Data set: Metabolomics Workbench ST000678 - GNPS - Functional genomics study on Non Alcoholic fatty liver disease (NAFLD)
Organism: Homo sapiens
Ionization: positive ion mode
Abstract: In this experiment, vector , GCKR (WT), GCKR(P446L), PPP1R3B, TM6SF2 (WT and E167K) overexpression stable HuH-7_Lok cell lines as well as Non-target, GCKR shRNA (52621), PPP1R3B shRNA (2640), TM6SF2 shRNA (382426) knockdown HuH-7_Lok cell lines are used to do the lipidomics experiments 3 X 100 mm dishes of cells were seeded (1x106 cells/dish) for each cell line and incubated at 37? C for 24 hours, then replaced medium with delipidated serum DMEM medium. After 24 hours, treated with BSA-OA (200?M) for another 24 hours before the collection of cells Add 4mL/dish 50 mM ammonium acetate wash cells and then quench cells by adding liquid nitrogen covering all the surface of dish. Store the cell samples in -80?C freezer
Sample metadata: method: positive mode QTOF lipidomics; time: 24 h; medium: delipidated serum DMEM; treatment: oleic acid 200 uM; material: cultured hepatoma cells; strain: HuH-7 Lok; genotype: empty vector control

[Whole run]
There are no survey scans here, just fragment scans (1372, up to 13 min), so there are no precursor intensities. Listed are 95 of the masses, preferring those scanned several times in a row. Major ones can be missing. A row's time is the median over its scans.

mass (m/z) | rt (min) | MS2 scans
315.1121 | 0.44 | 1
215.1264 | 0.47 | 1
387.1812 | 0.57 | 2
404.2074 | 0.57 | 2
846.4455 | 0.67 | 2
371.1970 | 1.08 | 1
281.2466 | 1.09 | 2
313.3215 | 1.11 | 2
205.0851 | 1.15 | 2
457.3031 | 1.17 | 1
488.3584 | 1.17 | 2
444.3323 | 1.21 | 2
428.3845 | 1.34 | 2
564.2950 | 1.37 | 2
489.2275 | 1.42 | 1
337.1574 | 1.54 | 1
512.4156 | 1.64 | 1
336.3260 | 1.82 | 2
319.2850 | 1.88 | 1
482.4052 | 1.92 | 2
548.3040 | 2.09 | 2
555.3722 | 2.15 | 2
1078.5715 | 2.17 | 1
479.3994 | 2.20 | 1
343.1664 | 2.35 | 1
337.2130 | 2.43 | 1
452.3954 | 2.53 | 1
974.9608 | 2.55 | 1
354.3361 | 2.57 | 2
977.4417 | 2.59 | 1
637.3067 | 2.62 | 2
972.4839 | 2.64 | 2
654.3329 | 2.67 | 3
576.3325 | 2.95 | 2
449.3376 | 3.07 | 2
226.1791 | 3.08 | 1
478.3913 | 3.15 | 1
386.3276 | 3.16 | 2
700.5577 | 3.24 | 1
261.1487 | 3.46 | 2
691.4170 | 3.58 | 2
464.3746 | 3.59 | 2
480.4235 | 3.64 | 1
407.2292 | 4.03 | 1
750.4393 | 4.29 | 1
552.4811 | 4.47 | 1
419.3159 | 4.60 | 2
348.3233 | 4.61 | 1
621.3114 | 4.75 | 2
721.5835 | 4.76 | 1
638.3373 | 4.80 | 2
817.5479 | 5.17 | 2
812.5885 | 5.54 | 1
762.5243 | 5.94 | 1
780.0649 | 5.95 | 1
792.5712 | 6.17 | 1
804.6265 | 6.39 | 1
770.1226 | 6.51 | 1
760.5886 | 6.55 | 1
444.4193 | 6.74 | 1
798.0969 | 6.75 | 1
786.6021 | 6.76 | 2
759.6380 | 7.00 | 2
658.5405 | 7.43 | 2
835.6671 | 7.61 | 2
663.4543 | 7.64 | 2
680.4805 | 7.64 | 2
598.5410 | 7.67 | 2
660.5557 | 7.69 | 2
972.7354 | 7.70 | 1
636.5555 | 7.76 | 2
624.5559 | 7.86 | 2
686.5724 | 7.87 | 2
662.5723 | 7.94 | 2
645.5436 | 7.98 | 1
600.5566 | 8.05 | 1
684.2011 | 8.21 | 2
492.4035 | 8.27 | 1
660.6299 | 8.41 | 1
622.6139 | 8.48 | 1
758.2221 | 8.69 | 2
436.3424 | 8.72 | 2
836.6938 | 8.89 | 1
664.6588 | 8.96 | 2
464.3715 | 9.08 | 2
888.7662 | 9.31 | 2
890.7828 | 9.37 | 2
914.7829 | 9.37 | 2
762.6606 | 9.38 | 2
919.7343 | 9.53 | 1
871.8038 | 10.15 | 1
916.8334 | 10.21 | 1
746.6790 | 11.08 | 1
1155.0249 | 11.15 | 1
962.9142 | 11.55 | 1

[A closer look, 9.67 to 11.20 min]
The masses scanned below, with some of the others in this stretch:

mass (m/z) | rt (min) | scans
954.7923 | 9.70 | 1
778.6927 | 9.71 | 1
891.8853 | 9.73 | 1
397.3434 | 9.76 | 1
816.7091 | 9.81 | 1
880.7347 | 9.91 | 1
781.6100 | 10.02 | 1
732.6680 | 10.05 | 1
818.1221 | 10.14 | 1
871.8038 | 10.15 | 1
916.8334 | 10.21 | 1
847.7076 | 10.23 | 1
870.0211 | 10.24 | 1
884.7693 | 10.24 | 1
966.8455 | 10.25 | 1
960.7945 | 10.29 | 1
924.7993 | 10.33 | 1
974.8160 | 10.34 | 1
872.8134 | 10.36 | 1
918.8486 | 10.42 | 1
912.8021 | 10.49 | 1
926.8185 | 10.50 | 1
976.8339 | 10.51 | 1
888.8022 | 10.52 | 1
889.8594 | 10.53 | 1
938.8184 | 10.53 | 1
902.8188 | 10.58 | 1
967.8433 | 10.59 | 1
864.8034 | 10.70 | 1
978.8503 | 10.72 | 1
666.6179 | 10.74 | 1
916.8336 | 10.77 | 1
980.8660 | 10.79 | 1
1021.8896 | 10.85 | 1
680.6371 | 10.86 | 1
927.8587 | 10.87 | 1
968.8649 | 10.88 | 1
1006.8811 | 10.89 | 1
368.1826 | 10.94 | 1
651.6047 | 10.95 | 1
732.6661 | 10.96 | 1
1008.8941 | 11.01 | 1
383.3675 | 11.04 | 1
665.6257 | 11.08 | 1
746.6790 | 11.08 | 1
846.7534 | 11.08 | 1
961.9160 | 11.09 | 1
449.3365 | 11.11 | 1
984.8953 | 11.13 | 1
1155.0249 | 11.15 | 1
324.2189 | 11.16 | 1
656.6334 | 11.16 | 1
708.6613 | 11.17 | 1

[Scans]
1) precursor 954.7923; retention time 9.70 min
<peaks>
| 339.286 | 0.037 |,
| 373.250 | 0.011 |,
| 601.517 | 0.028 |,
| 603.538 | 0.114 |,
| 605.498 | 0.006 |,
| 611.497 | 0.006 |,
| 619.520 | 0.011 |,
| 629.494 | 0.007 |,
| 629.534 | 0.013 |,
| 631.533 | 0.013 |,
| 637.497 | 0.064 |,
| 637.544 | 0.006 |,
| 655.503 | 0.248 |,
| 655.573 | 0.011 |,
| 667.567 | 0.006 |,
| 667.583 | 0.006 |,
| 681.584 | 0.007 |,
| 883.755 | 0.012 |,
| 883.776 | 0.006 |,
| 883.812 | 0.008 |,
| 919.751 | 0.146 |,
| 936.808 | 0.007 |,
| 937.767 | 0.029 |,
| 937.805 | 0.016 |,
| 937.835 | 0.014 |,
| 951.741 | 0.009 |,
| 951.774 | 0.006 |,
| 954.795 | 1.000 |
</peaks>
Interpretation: Mass differences fit NH3 to 937.767, H2O + NH3 to 919.751.

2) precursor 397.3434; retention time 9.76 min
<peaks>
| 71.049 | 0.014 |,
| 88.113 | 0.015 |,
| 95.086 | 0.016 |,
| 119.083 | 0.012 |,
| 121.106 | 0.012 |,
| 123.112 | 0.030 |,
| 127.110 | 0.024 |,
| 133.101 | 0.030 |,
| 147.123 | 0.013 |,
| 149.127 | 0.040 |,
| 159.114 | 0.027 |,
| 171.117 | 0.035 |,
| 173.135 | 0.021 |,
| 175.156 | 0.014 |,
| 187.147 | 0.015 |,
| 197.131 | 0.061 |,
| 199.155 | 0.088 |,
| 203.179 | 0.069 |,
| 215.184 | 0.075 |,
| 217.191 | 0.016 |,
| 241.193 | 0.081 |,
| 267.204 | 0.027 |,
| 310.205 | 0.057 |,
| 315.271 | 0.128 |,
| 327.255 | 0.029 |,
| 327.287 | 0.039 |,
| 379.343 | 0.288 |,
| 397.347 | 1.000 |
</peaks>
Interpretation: Low-mass fragments fit 171.117 C13H15+, 133.101 C10H13+, 95.086 C7H11+.

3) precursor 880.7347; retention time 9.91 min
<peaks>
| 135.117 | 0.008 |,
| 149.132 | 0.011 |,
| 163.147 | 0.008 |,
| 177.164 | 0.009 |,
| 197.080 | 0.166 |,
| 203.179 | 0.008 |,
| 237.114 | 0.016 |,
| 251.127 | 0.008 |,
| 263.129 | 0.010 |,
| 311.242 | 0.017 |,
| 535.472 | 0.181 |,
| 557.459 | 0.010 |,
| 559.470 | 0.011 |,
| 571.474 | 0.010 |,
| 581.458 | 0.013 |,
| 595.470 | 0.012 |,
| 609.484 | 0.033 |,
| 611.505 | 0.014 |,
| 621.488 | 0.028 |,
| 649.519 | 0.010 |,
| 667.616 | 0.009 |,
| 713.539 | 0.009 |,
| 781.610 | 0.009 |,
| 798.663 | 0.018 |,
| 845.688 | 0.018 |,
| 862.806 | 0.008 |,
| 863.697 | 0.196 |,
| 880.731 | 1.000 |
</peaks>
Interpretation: The ion is best explained as C56H98NO6+.
Peak formulas, by exact mass: 135.117 C10H15+ | 149.132 C11H17+ | 163.147 C12H19+ | 177.164 C13H21+ | 197.080 C10H13O4+ | 203.179 C15H23+ | 263.129 C15H19O4+ | 535.472 C34H63O4+ | 557.459 C36H61O4+ | 559.470 C36H63O4+ | 571.474 C37H63O4+ | 581.458 C38H61O4+ | 595.470 C39H63O4+ | 609.484 C40H65O4+ | 611.505 C40H67O4+ | 621.488 C41H65O4+ | 649.519 C43H69O4+ | 798.663 C50H88NO6+ (loss of C6H10) | 880.731 C56H98NO6+ (precursor)

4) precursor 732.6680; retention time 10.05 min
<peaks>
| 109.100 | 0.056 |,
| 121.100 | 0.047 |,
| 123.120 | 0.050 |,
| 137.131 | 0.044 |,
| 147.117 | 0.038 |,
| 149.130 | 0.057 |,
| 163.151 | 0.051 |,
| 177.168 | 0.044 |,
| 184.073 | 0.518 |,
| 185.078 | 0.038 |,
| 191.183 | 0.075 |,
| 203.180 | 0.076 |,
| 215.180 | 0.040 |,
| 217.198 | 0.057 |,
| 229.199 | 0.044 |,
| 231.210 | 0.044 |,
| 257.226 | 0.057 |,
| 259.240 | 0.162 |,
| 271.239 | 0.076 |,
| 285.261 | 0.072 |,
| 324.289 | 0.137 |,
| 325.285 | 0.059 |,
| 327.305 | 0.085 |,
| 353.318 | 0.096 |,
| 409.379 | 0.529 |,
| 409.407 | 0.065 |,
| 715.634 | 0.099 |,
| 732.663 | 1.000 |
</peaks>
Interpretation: Low-mass fragments fit 147.117 C11H15+.

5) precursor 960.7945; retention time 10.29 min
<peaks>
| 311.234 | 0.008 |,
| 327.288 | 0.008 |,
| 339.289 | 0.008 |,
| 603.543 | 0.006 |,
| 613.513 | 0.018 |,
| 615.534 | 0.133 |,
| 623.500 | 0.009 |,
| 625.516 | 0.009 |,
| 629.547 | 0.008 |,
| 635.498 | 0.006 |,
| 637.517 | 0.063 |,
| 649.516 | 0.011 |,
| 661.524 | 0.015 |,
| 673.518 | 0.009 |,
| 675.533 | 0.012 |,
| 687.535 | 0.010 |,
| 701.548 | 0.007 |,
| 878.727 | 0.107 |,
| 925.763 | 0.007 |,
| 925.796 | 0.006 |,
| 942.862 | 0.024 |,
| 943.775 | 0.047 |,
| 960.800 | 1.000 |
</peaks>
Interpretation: Ion formula probably C62H104NO6+. What was isolated is the M+2 isotope of that ion. Confidence 0.60.

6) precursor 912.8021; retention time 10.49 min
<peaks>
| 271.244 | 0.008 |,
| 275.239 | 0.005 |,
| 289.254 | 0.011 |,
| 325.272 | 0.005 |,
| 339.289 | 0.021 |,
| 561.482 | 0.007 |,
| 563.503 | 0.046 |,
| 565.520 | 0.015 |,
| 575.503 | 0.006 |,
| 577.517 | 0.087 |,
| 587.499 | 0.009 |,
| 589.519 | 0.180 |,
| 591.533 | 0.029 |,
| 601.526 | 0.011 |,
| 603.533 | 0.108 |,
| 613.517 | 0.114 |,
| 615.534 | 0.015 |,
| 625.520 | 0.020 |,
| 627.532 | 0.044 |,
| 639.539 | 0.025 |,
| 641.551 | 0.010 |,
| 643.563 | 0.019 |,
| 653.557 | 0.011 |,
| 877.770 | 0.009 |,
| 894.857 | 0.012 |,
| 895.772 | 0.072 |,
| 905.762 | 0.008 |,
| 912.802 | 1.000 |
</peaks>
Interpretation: Lipid: TG 55:5 (C58H102O6, [M+NH4]+). Only the total of carbons and double bonds is known.
Peak formulas, by exact mass: 289.254 C20H33O+ | 339.289 C21H39O3+ | 563.503 C36H67O4+ | 565.520 C36H69O4+ | 577.517 C37H69O4+ | 589.519 C38H69O4+ | 591.533 C38H71O4+ | 603.533 C39H71O4+ | 613.517 C40H69O4+ | 615.534 C40H71O4+ | 625.520 C41H69O4+ | 627.532 C41H71O4+ | 641.551 C42H73O4+ | 643.563 C42H75O4+ | 895.772 C58H103O6+ (loss of NH3) | 912.802 C58H106NO6+ (precursor)

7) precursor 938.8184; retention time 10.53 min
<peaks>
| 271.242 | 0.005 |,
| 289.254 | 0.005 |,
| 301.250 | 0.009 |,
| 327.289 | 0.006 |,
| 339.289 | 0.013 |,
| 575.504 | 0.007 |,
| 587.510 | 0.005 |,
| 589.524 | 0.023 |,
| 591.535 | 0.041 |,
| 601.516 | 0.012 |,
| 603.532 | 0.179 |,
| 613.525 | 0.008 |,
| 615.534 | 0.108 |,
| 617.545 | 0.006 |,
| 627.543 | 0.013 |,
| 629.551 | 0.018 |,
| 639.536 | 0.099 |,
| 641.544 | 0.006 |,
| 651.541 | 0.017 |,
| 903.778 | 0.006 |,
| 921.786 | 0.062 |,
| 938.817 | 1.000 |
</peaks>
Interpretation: Lipid: TG 57:6 (C60H104O6, [M+NH4]+). Sum composition; the individual chains are not resolved.
Peak formulas, by exact mass: 301.250 C21H33O+ | 339.289 C21H39O3+ | 591.535 C38H71O4+ | 601.516 C39H69O4+ | 603.532 C39H71O4+ | 615.534 C40H71O4+ | 629.551 C41H73O4+ | 639.536 C42H71O4+ | 921.786 C60H105O6+ (loss of NH3) | 938.817 C60H108NO6+ (precursor)

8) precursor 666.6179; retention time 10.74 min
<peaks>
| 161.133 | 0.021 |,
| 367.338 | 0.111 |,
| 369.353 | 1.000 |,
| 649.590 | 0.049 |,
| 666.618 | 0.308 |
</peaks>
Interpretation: Fragments are those of a cholesteryl ester. Mass fits CE 18:2, C45H76O2, as [M+NH4]+.
Peak formulas, by exact mass: 367.338 C27H43+ | 369.353 C27H45+ | 649.590 C45H77O2+ (loss of NH3) | 666.618 C45H80NO2+ (precursor)

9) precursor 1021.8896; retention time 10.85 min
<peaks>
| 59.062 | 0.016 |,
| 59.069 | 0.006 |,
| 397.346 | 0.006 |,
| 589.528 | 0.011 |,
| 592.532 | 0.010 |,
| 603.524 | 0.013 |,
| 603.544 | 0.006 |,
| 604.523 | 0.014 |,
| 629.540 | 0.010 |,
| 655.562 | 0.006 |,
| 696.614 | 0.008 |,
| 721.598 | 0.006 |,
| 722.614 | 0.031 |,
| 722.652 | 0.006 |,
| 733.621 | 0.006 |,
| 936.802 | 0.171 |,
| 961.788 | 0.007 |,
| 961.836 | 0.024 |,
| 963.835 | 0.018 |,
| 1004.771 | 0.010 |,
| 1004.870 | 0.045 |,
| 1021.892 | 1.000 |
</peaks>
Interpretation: Composition C65H117N2O6+; not identified further. Another ion of the same compound would help confirm this. Confidence 0.94.
Peak formulas, by exact mass: 589.528 C37H69N2O3+ | 592.532 C37H70NO4+ | 603.524 C41H67N2O+ | 696.614 C42H82NO6+ | 722.614 C43H82N2O6+• | 936.802 C60H106NO6+ (loss of C5H11N) | 961.836 C62H109N2O5+ (loss of C3H8O) | 963.835 C63H111O6+ (loss of C2H6N2) | 1021.892 C65H117N2O6+ (precursor)

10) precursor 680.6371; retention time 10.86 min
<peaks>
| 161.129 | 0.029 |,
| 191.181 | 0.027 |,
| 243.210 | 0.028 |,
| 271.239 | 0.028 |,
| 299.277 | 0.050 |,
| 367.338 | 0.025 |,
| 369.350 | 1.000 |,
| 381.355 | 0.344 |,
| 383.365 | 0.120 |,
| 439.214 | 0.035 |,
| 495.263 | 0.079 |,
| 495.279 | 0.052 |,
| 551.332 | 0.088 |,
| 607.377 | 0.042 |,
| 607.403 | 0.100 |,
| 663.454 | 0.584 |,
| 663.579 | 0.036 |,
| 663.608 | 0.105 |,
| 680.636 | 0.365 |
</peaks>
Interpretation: Level 3: CE 19:2 | C46H78O2 | [M+NH4]+.
Peak formulas, by exact mass: 369.350 C27H45+ | 383.365 C28H47+ | 663.608 C46H79O2+ (loss of NH3) | 680.636 C46H82NO2+ (precursor)

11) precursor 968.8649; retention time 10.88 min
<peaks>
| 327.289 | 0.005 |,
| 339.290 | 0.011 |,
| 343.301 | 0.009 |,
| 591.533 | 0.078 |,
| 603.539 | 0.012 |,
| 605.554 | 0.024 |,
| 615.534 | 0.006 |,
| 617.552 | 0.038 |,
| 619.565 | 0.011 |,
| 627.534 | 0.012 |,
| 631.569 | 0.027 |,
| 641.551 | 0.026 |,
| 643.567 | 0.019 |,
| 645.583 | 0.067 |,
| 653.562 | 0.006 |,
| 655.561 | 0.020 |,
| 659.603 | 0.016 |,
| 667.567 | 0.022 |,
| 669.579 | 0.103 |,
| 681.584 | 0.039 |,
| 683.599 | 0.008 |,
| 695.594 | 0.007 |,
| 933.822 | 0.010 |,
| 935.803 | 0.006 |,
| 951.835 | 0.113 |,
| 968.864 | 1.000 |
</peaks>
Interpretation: Composition C62H114NO6+; not identified further. Confidence 0.98. Likely class: Glycerolipids.
Peak formulas, by exact mass: 327.289 C20H39O3+ | 339.290 C21H39O3+ | 343.301 C24H39O+ | 591.533 C38H71O4+ | 605.554 C42H71NO+• | 615.534 C40H71O4+ | 617.552 C40H73O4+ | 619.565 C40H75O4+ | 627.534 C41H71O4+ | 631.569 C41H75O4+ | 641.551 C42H73O4+ | 643.567 C42H75O4+ | 645.583 C42H77O4+ | 667.567 C44H75O4+ | 669.579 C44H77O4+ | 681.584 C45H77O4+ | 683.599 C45H79O4+ | 695.594 C46H79O4+ | 933.822 C62H109O5+ (loss of H2O + NH3) | 951.835 C62H111O6+ (loss of NH3) | 968.864 C62H114NO6+ (precursor)

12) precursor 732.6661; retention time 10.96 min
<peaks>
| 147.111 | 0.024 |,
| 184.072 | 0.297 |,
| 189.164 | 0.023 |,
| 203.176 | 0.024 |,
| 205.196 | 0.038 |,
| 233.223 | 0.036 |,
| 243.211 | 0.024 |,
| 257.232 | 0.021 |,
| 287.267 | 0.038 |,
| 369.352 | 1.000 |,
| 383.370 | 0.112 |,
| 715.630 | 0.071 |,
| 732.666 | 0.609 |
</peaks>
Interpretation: Lipid: CE 23:4 (C50H82O2, [M+NH4]+).
Peak formulas, by exact mass: 369.352 C27H45+ | 732.666 C50H86NO2+ (precursor)

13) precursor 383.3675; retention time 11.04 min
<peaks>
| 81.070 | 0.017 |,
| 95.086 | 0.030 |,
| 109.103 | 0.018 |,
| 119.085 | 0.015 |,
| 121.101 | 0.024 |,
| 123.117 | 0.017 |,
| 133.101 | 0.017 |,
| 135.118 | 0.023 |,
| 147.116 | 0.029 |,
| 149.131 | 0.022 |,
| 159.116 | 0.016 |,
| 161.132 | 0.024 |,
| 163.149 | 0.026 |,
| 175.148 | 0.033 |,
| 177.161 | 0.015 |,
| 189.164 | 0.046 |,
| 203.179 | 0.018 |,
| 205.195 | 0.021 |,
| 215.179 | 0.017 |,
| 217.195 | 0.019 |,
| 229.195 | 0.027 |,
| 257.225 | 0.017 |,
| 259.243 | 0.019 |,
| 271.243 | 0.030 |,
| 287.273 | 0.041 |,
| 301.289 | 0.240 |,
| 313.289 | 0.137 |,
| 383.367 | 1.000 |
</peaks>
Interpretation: Composition C28H47+; not identified further. Confidence 0.95. Likely class: Steroids and steroid derivatives.
Peak formulas, by exact mass: 81.070 C6H9+ | 95.086 C7H11+ | 119.085 C9H11+ | 121.101 C9H13+ | 123.117 C9H15+ | 133.101 C10H13+ | 135.118 C10H15+ | 147.116 C11H15+ | 149.131 C11H17+ | 161.132 C12H17+ | 163.149 C12H19+ | 175.148 C13H19+ | 189.164 C14H21+ | 203.179 C15H23+ | 205.195 C15H25+ | 215.179 C16H23+ | 217.195 C16H25+ | 229.195 C17H25+ | 257.225 C19H29+ | 259.243 C19H31+ | 271.243 C20H31+ | 287.273 C21H35+ (loss of C7H12) | 301.289 C22H37+ (loss of C6H10) | 313.289 C23H37+ (loss of C5H10) | 383.367 C28H47+ (precursor)

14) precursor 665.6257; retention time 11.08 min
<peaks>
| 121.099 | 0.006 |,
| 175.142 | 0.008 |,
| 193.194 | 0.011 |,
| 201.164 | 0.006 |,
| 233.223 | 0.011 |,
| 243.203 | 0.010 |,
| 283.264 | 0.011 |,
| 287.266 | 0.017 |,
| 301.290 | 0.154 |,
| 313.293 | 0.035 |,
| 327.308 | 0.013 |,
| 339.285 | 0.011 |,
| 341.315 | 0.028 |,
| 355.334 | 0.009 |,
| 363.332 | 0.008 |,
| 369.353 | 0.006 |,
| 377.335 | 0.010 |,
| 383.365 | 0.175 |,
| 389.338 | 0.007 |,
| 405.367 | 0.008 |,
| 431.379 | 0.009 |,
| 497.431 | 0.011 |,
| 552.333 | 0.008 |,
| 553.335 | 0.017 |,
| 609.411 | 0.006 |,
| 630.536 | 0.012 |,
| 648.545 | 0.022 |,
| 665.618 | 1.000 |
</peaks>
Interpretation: Tentatively SE 28:1/18:1, CCCCCCC=CCCCCCCCCCC(=O)OC1CCC2(C)C(=CCC3C2CCC2(C)C(C(C)CCC(C)C(C)C)CCC32)C1 or a related isomer (C46H80O2, [M+H]+). Confidence 0.58. Likely class: Steroids and steroid derivatives.
Peak formulas, by exact mass: 193.194 C14H25+ | 283.264 C18H35O2+ | 301.290 C22H37+ | 355.334 C26H43+ | 383.365 C28H47+ | 665.618 C46H81O2+ (precursor)
Ranked candidates for C46H80O2 [M+H]+: SE 28:1/18:1, CCCCCCCCC=CCCCCCCCC(=O)OC1CCC2(C)C(=CCC3C2CCC2(C)C(C(C)CCC(C)C(C)C)CCC32)C1: 19% | CCCCCCCCCC=CCCCCCC(=O)OC1CCC2(C)C(=CCC3C2CCC2(C)C(C(C)CCC(CC)C(C)C)CCC32)C1: 7% | other: 74%

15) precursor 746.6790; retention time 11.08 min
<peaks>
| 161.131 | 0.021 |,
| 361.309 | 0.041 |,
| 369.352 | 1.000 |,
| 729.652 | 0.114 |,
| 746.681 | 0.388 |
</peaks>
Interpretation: CE 24:4, C51H84O2, [M+NH4]+; cholesteryl ester by its class-specific fragments.
Peak formulas, by exact mass: 361.309 C24H41O2+ | 369.352 C27H45+ | 729.652 C51H85O2+ (loss of NH3) | 746.681 C51H88NO2+ (precursor)

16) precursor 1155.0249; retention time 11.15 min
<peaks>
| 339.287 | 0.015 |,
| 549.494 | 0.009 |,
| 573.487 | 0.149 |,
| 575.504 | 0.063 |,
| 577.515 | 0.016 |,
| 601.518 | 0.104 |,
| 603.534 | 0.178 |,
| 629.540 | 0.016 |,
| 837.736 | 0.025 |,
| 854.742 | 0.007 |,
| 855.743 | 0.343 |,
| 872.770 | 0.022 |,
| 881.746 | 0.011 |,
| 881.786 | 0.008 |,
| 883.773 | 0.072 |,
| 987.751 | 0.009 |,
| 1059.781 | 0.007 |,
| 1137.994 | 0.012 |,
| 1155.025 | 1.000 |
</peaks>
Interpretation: Tentatively CCCCCC=CCC=CCCCCCCCC(=O)OCC(COC(=O)CCCCCCCC=CCC=CCCCCC)OC(=O)CCCC(CCCCCCCCCCCCC)OC(=O)CCCCCCCCCCCCCCC or a related isomer (C73H132O8, [M+NH4]+).

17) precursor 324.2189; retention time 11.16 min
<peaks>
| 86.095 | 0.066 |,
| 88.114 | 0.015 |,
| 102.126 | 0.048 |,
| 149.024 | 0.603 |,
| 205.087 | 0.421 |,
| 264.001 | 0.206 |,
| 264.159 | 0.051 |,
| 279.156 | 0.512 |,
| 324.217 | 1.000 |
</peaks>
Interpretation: Ion formula probably C18H30NO4+. A better scan would help confirm this.

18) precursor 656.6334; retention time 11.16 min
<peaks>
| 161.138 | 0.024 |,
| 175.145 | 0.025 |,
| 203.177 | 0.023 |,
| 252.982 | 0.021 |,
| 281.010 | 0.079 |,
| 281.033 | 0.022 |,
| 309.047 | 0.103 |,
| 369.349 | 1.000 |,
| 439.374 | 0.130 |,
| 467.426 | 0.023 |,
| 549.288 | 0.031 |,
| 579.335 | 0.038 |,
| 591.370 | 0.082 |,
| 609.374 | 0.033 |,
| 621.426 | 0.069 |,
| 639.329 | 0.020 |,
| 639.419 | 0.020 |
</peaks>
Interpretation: Level 3: CE 17:0 | C44H78O2 | [M+NH4]+.
Peak formulas, by exact mass: 369.349 C27H45+

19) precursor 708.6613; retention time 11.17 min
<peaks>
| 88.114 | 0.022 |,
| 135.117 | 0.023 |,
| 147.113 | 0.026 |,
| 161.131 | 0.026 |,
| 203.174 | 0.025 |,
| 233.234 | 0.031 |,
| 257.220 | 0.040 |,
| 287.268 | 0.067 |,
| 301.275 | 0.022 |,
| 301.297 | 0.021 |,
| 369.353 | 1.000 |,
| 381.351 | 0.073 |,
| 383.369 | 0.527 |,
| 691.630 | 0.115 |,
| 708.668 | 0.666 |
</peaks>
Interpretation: Likely SE 28:1/20:2, CCCCCC=CCC=CCCCCCCCCCC(=O)OC1CCC2(C)C(=CCC3C2CCC2(C)C(C(C)CCC(C)C(C)C)CCC32)C1 or a close isomer (C48H82O2, [M+NH4]+). Confidence 0.73.
Peak formulas, by exact mass: 369.353 C27H45+ | 381.351 C28H45+ | 383.369 C28H47+ | 708.668 C48H86NO2+ (precursor)

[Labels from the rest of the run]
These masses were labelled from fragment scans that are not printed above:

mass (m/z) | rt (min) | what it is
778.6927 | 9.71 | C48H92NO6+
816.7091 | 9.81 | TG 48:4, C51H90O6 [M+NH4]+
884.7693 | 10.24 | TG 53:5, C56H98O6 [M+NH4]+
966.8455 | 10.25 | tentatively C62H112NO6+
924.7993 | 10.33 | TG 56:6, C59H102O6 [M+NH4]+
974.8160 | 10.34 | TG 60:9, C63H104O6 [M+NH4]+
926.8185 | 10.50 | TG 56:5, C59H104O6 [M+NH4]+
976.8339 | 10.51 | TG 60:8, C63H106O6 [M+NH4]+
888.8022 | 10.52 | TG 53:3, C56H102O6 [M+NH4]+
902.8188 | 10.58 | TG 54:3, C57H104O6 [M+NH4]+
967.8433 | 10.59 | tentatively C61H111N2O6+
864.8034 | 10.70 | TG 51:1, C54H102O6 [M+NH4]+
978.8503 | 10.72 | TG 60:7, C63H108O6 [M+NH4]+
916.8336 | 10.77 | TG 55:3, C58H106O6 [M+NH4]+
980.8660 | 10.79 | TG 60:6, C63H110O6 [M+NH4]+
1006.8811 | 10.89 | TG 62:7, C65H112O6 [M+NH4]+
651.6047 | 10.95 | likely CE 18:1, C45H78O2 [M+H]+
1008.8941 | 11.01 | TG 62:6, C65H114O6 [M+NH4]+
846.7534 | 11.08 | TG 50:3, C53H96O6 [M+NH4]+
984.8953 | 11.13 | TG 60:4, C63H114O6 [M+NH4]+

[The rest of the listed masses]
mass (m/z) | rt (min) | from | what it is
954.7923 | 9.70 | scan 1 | unknown
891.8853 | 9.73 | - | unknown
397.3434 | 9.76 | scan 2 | unknown
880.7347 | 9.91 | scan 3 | C56H98NO6+
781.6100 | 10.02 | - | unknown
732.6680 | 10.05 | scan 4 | unknown
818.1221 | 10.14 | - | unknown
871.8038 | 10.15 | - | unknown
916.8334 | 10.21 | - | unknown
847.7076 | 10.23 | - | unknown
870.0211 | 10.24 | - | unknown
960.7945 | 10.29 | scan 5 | perhaps an isotope peak of C62H104NO6+
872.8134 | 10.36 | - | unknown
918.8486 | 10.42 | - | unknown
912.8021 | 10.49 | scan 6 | TG 55:5, C58H102O6 [M+NH4]+
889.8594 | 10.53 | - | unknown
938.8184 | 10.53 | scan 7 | TG 57:6, C60H104O6 [M+NH4]+
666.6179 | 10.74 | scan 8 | CE 18:2, C45H76O2 [M+NH4]+
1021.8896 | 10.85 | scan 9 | probably C65H117N2O6+
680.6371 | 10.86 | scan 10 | CE 19:2, C46H78O2 [M+NH4]+
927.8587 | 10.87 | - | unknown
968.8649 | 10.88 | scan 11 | C62H114NO6+
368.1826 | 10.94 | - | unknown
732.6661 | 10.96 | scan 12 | CE 23:4, C50H82O2 [M+NH4]+
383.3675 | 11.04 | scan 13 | C28H47+
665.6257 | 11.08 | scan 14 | tentatively SE 28:1/18:1 or an isomer, C46H80O2 [M+H]+
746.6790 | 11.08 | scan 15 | CE 24:4, C51H84O2 [M+NH4]+
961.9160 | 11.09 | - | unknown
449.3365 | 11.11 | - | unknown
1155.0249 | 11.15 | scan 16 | tentatively CCCCCC=CCC=CCCCCCCCC(=O)OCC(COC(=O)CCCCCCCC=CCC=CCCCCC)OC(=O)CCCC(CCCCCCCCCCCCC)OC(=O)CCCCCCCCCCCCCCC or an isomer, C73H132O8 [M+NH4]+
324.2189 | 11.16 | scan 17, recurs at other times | tentatively C18H30NO4+ (perhaps background, or a peak's tail)
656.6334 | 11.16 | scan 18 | CE 17:0, C44H78O2 [M+NH4]+
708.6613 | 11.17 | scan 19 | likely SE 28:1/20:2 or an isomer, C48H82O2 [M+NH4]+